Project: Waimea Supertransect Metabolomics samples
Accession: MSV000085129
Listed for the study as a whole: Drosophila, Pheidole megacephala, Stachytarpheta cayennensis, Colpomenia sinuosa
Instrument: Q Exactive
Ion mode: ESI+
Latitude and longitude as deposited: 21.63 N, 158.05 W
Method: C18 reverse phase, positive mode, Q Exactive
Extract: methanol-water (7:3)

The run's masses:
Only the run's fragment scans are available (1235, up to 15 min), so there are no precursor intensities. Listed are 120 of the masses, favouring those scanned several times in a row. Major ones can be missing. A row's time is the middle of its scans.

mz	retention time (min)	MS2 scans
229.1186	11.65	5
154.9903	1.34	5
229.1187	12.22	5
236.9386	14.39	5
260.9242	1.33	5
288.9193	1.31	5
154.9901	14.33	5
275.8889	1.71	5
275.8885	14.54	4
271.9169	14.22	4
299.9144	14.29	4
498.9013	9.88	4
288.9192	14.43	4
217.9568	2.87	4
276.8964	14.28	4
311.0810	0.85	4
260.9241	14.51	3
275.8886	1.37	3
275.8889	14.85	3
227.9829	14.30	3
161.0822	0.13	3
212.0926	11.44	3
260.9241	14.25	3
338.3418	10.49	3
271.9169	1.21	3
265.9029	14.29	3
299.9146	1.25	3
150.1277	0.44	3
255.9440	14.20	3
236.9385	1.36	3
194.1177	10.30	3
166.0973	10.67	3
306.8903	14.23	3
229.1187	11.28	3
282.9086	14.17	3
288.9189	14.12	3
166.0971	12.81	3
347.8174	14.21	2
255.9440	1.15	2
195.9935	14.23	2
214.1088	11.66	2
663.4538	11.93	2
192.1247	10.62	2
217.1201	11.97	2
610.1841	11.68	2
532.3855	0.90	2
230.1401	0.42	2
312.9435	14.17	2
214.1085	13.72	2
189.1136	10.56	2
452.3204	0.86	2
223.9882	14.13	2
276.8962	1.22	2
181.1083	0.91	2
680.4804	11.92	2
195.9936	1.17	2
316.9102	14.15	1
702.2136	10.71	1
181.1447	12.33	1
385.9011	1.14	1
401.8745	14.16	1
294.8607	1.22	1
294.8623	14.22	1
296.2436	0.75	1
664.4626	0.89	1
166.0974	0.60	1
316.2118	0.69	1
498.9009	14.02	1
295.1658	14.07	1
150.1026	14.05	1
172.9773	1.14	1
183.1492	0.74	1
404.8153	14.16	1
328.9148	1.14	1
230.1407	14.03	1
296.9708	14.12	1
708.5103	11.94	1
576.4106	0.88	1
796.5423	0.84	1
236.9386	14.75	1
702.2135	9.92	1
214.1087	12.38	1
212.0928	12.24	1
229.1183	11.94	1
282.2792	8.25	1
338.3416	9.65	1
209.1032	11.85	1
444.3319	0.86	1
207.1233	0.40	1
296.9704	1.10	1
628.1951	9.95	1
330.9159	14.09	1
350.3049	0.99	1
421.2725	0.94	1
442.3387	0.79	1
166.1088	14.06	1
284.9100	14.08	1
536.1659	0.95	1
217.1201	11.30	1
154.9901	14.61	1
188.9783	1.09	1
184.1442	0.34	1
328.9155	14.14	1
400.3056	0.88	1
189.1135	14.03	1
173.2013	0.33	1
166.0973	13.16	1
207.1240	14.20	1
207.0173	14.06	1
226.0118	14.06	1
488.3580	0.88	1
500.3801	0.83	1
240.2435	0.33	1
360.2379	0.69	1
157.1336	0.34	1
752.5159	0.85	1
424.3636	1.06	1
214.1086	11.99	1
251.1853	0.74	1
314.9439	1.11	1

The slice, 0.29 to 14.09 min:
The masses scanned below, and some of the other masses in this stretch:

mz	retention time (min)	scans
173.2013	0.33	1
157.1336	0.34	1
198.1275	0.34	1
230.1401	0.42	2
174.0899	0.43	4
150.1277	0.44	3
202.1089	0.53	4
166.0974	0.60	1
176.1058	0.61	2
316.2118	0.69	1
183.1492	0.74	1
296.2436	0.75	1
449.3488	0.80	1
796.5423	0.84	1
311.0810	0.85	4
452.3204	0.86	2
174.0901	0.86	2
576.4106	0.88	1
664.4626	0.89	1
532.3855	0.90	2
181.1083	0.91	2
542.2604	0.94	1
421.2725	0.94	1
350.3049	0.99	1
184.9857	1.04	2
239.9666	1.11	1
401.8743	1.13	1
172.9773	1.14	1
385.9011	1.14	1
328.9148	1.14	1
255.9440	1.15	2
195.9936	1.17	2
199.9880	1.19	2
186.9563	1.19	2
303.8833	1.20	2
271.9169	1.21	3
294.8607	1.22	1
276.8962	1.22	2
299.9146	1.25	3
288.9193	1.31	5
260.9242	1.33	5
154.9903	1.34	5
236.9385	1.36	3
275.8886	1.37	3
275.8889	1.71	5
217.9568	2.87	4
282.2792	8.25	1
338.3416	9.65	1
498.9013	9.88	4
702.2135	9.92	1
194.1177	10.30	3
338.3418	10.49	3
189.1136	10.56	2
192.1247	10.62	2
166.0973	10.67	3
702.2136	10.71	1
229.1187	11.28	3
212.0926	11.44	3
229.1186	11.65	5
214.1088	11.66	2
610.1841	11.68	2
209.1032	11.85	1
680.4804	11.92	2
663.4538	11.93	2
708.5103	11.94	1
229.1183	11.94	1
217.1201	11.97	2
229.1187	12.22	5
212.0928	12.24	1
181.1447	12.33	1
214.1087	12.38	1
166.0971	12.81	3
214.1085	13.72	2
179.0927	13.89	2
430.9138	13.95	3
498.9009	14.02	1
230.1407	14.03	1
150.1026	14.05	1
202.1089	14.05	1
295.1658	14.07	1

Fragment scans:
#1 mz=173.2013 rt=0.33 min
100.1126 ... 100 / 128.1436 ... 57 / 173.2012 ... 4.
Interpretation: Likely formula C10H24N2 ([M+H]+, ion C10H25N2+). Likely class: Organonitrogen compounds.
Peak assignments: m/z 173.2012 precursor | m/z 128.1436 C8H18N+ | m/z 100.1126 C6H14N+
Ranked candidates for C10H24N2 [M+H]+: decan-2-ylhydrazine, CCCCCCCCC(C)NN 13% | none of these 87%

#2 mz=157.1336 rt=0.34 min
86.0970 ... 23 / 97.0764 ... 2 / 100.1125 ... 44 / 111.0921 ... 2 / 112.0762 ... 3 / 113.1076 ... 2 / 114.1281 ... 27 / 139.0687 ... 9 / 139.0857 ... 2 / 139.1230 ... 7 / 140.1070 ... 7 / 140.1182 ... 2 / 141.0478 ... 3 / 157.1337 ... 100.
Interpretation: Likely formula C8H16N2O ([M+H]+, ion C8H17N2O+).
Peak assignments: m/z 157.1337 precursor | m/z 140.1070 C8H14NO+ | m/z 139.1230 C8H15N2+ | m/z 114.1281 C7H16N+ | m/z 113.1076 C6H13N2+ | m/z 112.0762 C6H10NO+ | m/z 111.0921 C6H11N2+ | m/z 100.1125 C6H14N+ | m/z 97.0764 C5H9N2+ | m/z 86.0970 C5H12N+

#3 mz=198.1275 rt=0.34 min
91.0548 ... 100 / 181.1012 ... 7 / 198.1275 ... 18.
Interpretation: The ion is C14H16N+. Likely class: Benzene and substituted derivatives.
Peak assignments: m/z 198.1275 precursor | m/z 181.1012 C14H13+ | m/z 91.0548 C7H7+

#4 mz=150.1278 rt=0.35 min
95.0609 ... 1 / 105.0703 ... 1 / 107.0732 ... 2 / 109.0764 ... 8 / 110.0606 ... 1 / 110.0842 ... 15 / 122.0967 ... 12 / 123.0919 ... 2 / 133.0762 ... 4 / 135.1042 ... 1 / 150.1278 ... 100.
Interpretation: The ion is C10H16N+.

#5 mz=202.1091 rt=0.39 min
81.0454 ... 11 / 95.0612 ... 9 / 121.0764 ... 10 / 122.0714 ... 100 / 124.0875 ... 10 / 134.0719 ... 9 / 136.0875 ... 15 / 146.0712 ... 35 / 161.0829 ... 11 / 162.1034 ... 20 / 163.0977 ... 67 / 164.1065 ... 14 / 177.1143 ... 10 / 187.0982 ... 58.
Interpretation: The ion is C10H12N5+. A better scan would help confirm this.
Peak assignments: m/z 163.0977 C8H11N4+ | m/z 162.1034 C9H12N3+ | m/z 161.0829 C8H9N4+ | m/z 146.0712 C8H8N3+ | m/z 136.0875 C7H10N3+ | m/z 134.0719 C7H8N3+ | m/z 124.0875 C6H10N3+ | m/z 122.0714 C6H8N3+ | m/z 121.0764 C7H9N2+ | m/z 95.0612 C5H7N2+ | m/z 81.0454 C4H5N2+

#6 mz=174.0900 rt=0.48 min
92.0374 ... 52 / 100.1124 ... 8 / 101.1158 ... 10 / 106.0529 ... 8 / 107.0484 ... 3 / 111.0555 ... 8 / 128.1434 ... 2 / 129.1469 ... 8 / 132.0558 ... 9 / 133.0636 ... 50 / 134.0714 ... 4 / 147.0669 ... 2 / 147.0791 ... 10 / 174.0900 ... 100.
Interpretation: Mass differences fit HCN to 147.0791. Fragments with one fitting formula: 134.0714 C7H8N3+, 132.0558 C7H6N3+. No confident formula. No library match.

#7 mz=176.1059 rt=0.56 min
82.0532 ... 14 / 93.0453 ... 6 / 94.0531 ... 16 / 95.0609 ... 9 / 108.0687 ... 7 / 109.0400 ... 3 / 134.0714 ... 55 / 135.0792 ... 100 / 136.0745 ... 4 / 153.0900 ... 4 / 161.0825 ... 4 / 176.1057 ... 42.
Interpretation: Fragments with one fitting formula: 134.0714 C7H8N3+. No confident formula. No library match.

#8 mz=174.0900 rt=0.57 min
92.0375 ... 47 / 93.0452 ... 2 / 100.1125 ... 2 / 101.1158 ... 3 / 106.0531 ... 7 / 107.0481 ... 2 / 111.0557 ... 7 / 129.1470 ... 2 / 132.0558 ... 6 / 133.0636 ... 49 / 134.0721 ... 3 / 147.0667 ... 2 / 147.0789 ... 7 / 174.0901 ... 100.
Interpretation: Mass differences fit HCN to 147.0789. Fragments with one fitting formula: 134.0721 C7H8N3+, 132.0558 C7H6N3+. No confident formula. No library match.

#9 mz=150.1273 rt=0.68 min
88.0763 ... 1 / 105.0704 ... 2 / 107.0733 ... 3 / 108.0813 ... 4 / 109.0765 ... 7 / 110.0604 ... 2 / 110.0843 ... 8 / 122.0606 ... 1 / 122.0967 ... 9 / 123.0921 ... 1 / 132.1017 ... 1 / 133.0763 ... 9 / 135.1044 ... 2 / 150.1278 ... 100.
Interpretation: The ion is C10H16N+.

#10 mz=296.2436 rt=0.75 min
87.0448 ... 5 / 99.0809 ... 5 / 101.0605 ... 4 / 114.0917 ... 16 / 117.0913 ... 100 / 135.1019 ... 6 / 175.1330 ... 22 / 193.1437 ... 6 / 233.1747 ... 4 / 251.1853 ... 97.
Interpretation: [M+NH4]+ of C14H30O5; best candidate, uncertain: CCOCC(C)OCC(C)OCC(C)OCC(C)O. Likely class: Organooxygen compounds.
Peak assignments: m/z 251.1853 C12H27O5+ | m/z 193.1437 C9H21O4+ | m/z 135.1019 C6H15O3+ | m/z 117.0913 C6H13O2+ | m/z 101.0605 C5H9O2+ | m/z 99.0809 C6H11O+ | m/z 87.0448 C4H7O2+
Ranked candidates for C14H30O5 [M+NH4]+: CCOCC(C)OCC(C)OCC(C)OCC(C)O 62% | 2-[2-[2-(2-ethoxypropoxy)propoxy]propoxy]propan-1-ol, CCOC(C)COC(C)COC(C)COC(C)CO 6% | none of these 32%

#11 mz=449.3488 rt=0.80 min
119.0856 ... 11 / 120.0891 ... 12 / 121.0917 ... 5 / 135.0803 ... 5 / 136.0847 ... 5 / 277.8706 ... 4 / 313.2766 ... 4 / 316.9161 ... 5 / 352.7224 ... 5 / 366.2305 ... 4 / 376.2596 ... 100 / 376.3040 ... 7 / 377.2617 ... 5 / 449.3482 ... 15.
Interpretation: Fragments with one fitting formula: 119.0856 C9H11+. Formula candidates: C25H45N4O3+ 0.20. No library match.

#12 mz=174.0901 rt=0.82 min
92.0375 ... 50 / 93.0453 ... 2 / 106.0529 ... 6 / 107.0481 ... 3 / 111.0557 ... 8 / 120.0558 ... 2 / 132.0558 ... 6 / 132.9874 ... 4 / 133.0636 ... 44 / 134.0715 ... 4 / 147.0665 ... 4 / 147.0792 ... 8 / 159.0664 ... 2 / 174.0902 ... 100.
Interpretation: Mass differences fit HCN to 147.0792. Fragments with one fitting formula: 134.0715 C7H8N3+, 132.0558 C7H6N3+. No confident formula. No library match.

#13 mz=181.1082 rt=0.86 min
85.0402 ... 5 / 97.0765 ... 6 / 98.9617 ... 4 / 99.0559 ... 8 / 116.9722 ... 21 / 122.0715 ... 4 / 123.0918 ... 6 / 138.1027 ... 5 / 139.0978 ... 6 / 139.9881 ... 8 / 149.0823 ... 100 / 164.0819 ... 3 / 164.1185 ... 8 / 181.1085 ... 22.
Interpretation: Ion formula probably C8H13N4O+.
Peak assignments: m/z 181.1085 precursor | m/z 149.0823 C7H9N4+ | m/z 139.0978 C6H11N4+ | m/z 138.1027 C7H12N3+ | m/z 123.0918 C7H11N2+ | m/z 99.0559 C4H7N2O+ | m/z 97.0765 C5H9N2+ | m/z 85.0402 C3H5N2O+

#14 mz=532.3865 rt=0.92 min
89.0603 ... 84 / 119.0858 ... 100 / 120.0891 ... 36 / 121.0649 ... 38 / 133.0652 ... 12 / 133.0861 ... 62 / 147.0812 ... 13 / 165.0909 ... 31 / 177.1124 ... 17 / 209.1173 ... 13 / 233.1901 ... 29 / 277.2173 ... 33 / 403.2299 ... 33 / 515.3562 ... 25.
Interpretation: [M+NH4]+ of C28H50O8; a weak lead is CC(C)(C)CC(C)(C)c1ccc(OCCOCCOCCOCCOCCOCCOCCO)cc1 or something close to it. Likely class: Benzene and substituted derivatives.
Peak assignments: m/z 277.2173 C18H29O2+ | m/z 233.1901 C16H25O+ | m/z 209.1173 C12H17O3+ | m/z 165.0909 C10H13O2+ | m/z 147.0812 C10H11O+ | m/z 133.0652 C9H9O+ | m/z 121.0649 C8H9O+ | m/z 119.0858 C9H11+
Ranked candidates for C28H50O8 [M+NH4]+: CC(C)(C)CC(C)(C)c1ccc(OCCOCCOCCOCCOCCOCCOCCO)cc1 44% | none of these 56%

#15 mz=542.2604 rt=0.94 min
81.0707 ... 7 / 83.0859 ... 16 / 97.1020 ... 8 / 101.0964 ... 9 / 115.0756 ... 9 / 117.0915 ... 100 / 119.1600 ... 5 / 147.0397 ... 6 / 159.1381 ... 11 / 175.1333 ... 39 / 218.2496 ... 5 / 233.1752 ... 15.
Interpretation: Formula candidates: C26H40NO11+ 0.81. Top candidate: [M+NH4]+ of C26H36O11. Assuming C26H40NO11+: assigned product ions: 233.1752 C12H25O4+, 175.1333 C9H19O3+, 159.1381 C9H19O2+, 117.0915 C6H13O2+, 115.0756 C6H11O2+, 101.0964 C6H13O+, 97.1020 C7H13+, 83.0859 C6H11+, 81.0707 C6H9+. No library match.

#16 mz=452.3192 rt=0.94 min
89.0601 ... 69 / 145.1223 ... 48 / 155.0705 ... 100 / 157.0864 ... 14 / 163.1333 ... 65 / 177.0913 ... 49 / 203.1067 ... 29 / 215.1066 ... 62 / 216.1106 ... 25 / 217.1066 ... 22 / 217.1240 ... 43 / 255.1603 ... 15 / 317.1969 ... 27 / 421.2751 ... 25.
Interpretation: Formula candidates: C26H46NO3S+ 0.68. Top candidate: [M+H]+ of C26H45NO3S. Assuming C26H46NO3S+: fragment formulas: 217.1240 C14H17O2+, 215.1066 C14H15O2+, 203.1067 C13H15O2+, 177.0913 C11H13O2+, 163.1333 C8H19O3+, 157.0864 C8H13O3+, 155.0705 C8H11O3+, 145.1223 C8H17O2+. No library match.

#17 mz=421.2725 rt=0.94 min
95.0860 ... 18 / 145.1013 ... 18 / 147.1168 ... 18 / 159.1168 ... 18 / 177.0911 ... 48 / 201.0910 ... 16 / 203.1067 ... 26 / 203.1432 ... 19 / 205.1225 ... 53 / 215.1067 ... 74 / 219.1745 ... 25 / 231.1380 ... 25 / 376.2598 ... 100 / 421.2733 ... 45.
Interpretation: Fragments with one fitting formula: 145.1013 C11H13+, 95.0860 C7H11+. No confident formula. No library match.

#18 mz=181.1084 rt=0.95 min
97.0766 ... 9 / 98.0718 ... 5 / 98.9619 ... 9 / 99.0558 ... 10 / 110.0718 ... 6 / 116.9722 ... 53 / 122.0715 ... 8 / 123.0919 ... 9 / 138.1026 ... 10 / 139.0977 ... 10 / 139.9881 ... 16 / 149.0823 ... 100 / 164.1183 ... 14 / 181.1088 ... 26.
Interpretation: Likely formula C8H12N4O ([M+H]+, ion C8H13N4O+).
Peak assignments: m/z 181.1088 precursor | m/z 149.0823 C7H9N4+ | m/z 139.0977 C6H11N4+ | m/z 138.1026 C7H12N3+ | m/z 123.0919 C7H11N2+ | m/z 122.0715 C6H8N3+ | m/z 110.0718 C5H8N3+ | m/z 99.0558 C4H7N2O+ | m/z 98.0718 C4H8N3+ | m/z 97.0766 C5H9N2+

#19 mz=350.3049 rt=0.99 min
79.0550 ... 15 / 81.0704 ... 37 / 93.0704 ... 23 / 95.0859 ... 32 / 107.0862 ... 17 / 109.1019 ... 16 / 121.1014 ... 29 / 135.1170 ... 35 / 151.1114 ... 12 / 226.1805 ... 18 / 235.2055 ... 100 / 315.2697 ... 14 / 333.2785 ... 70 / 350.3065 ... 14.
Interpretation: The ion is C22H40NO2+.
Peak assignments: m/z 350.3065 precursor | m/z 315.2697 C22H35O+ | m/z 226.1805 C13H24NO2+ | m/z 151.1114 C10H15O+ | m/z 135.1170 C10H15+ | m/z 121.1014 C9H13+ | m/z 109.1019 C8H13+ | m/z 107.0862 C8H11+ | m/z 95.0859 C7H11+ | m/z 93.0704 C7H9+ | m/z 81.0704 C6H9+ | m/z 79.0550 C6H7+

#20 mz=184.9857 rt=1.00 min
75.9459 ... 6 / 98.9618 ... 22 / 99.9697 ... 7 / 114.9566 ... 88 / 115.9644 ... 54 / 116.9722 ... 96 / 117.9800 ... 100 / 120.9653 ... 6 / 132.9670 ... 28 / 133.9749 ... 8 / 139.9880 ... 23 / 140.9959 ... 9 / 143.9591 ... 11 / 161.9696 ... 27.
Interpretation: Reads as inorganic or metal-containing ion.

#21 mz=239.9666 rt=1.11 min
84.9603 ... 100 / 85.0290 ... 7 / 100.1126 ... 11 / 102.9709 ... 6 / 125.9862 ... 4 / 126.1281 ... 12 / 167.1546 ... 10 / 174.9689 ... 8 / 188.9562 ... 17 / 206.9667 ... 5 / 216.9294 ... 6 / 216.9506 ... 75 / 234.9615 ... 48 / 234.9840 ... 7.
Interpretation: Reads as inorganic or metal-containing ion.

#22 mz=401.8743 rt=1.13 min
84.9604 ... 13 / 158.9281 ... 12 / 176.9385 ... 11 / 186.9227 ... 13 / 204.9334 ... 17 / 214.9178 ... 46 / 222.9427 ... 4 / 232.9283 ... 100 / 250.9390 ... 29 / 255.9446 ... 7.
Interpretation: Reads as inorganic or metal-containing ion.

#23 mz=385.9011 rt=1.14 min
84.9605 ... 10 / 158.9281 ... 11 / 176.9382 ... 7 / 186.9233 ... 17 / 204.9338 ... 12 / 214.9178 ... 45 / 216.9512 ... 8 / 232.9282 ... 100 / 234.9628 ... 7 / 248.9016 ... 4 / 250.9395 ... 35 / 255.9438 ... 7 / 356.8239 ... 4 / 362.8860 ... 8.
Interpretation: Reads as inorganic or metal-containing ion.

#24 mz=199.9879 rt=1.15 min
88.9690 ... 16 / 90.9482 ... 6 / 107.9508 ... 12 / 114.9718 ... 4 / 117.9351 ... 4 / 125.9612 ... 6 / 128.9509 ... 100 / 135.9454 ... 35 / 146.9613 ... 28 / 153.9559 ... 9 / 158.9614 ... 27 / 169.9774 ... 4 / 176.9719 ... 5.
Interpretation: Reads as inorganic or metal-containing ion.

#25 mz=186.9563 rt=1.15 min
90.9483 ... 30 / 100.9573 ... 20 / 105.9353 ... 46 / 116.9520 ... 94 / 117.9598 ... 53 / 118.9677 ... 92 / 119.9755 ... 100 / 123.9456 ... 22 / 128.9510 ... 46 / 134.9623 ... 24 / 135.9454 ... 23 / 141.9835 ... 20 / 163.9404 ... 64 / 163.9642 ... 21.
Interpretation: Reads as inorganic or metal-containing ion.

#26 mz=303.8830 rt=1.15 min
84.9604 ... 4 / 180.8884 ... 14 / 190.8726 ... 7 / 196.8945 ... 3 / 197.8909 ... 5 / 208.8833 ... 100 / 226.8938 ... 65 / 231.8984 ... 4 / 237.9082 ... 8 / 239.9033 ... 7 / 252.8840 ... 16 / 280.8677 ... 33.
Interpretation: Reads as inorganic or metal-containing ion.

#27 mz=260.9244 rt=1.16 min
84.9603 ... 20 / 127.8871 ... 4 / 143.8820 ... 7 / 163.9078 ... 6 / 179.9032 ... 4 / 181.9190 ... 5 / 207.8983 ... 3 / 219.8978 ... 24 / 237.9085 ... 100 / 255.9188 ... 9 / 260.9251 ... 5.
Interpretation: Reads as inorganic or metal-containing ion.

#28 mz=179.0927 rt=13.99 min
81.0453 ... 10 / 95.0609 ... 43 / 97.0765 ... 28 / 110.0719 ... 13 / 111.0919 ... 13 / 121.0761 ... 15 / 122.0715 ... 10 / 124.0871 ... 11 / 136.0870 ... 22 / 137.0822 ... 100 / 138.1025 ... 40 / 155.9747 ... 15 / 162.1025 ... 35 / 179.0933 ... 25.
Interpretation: Likely formula C8H10N4O ([M+H]+, ion C8H11N4O+).
Peak assignments: m/z 179.0933 precursor | m/z 137.0822 C6H9N4+ | m/z 136.0870 C7H10N3+ | m/z 124.0871 C6H10N3+ | m/z 122.0715 C6H8N3+ | m/z 121.0761 C7H9N2+ | m/z 111.0919 C6H11N2+ | m/z 110.0719 C5H8N3+ | m/z 97.0765 C5H9N2+ | m/z 95.0609 C5H7N2+ | m/z 81.0453 C4H5N2+

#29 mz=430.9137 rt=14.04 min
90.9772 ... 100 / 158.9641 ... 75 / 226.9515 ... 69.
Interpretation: Reads as salt cluster ion.

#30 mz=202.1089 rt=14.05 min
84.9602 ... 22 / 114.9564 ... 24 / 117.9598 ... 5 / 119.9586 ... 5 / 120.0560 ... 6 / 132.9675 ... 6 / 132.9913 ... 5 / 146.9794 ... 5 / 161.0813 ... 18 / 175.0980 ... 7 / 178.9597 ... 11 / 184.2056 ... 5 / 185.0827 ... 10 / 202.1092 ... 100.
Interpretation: Ion formula probably C10H12N5+. A better scan would help confirm this.

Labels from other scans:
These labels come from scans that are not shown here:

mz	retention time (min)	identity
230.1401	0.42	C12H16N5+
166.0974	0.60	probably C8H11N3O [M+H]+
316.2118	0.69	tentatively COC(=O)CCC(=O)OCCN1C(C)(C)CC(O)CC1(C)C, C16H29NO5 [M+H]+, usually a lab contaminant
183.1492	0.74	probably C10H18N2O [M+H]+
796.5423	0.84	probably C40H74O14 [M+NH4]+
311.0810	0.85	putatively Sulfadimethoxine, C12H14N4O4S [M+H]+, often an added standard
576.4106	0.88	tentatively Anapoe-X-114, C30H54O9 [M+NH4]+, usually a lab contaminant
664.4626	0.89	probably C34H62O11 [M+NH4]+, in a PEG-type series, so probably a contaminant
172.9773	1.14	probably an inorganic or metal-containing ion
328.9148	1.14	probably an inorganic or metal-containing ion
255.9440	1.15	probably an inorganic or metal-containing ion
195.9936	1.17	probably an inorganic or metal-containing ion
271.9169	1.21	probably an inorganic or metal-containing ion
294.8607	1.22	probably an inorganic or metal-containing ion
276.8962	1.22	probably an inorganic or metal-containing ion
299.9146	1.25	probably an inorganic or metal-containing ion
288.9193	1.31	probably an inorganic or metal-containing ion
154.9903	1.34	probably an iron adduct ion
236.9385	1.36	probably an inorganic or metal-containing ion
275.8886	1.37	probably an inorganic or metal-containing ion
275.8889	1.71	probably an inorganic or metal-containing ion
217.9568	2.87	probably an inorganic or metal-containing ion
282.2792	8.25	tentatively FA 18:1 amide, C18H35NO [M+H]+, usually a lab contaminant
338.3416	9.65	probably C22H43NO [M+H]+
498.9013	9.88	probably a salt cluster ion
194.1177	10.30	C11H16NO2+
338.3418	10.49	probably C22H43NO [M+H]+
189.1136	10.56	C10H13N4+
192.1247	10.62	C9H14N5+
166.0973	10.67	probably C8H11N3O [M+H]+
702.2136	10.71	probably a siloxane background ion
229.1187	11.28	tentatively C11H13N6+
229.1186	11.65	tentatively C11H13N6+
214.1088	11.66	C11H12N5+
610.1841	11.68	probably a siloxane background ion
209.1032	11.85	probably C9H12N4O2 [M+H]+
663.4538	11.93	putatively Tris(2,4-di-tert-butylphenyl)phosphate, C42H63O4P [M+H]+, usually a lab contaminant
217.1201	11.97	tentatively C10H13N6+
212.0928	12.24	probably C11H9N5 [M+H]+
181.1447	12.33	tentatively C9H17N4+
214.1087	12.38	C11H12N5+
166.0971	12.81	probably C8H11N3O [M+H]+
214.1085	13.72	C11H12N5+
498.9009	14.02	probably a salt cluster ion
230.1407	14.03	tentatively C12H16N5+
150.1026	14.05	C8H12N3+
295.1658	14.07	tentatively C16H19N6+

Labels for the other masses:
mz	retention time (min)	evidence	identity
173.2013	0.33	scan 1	probably C10H24N2 [M+H]+
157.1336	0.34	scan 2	probably C8H16N2O [M+H]+
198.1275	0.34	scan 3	C14H16N+
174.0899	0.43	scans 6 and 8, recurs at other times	no label (perhaps background, or a peak's tail)
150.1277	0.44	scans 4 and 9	probably C10H16N+
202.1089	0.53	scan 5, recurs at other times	probably C10H12N5+ (perhaps background, or a peak's tail)
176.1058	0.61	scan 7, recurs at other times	no label (perhaps background, or a peak's tail)
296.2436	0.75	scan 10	tentatively CCOCC(C)OCC(C)OCC(C)OCC(C)O, C14H30O5 [M+NH4]+, usually a lab contaminant
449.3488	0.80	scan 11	no label
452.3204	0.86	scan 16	no label
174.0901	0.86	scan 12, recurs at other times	no label (perhaps background, or a peak's tail)
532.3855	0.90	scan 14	tentatively CC(C)(C)CC(C)(C)c1ccc(OCCOCCOCCOCCOCCOCCOCCO)cc1 or an isomer, C28H50O8 [M+NH4]+, usually a lab contaminant
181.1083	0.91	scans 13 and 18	probably C8H12N4O [M+H]+
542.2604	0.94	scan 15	no label
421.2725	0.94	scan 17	no label
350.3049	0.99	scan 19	C22H40NO2+
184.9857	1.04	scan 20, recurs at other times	probably an inorganic or metal-containing ion (perhaps background, or a peak's tail)
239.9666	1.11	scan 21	probably an inorganic or metal-containing ion
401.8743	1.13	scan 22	probably an inorganic or metal-containing ion
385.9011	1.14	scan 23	probably an inorganic or metal-containing ion
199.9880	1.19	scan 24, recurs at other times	probably an inorganic or metal-containing ion (perhaps background, or a peak's tail)
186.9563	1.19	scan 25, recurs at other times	probably an inorganic or metal-containing ion (perhaps background, or a peak's tail)
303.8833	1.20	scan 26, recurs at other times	probably an inorganic or metal-containing ion (perhaps background, or a peak's tail)
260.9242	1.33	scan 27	probably an inorganic or metal-containing ion
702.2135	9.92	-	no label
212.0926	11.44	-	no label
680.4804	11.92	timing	probably [M+NH4]+ of the molecule that gives 663.4538 (putatively Tris(2,4-di-tert-butylphenyl)phosphate), usually a lab contaminant
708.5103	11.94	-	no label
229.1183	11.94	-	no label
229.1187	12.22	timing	probably [M+NH4]+ of the molecule that gives 212.0928 (C11H9N5)
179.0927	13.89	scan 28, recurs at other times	probably C8H10N4O [M+H]+ (perhaps background, or a peak's tail)
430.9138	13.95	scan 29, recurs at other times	probably a salt cluster ion (perhaps background, or a peak's tail)
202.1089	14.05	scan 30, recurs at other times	tentatively C10H12N5+ (perhaps background, or a peak's tail)

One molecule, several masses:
- At 11.93 min, 2 masses probably come from one molecule, putatively Tris(2,4-di-tert-butylphenyl)phosphate (C42H63O4P), usually a lab contaminant: 663.4538 [M+H]+ and 680.4804 [M+NH4]+.
- At 12.24 min, 2 masses probably come from one molecule, C11H9N5: 212.0928 [M+H]+ and 229.1187 [M+NH4]+.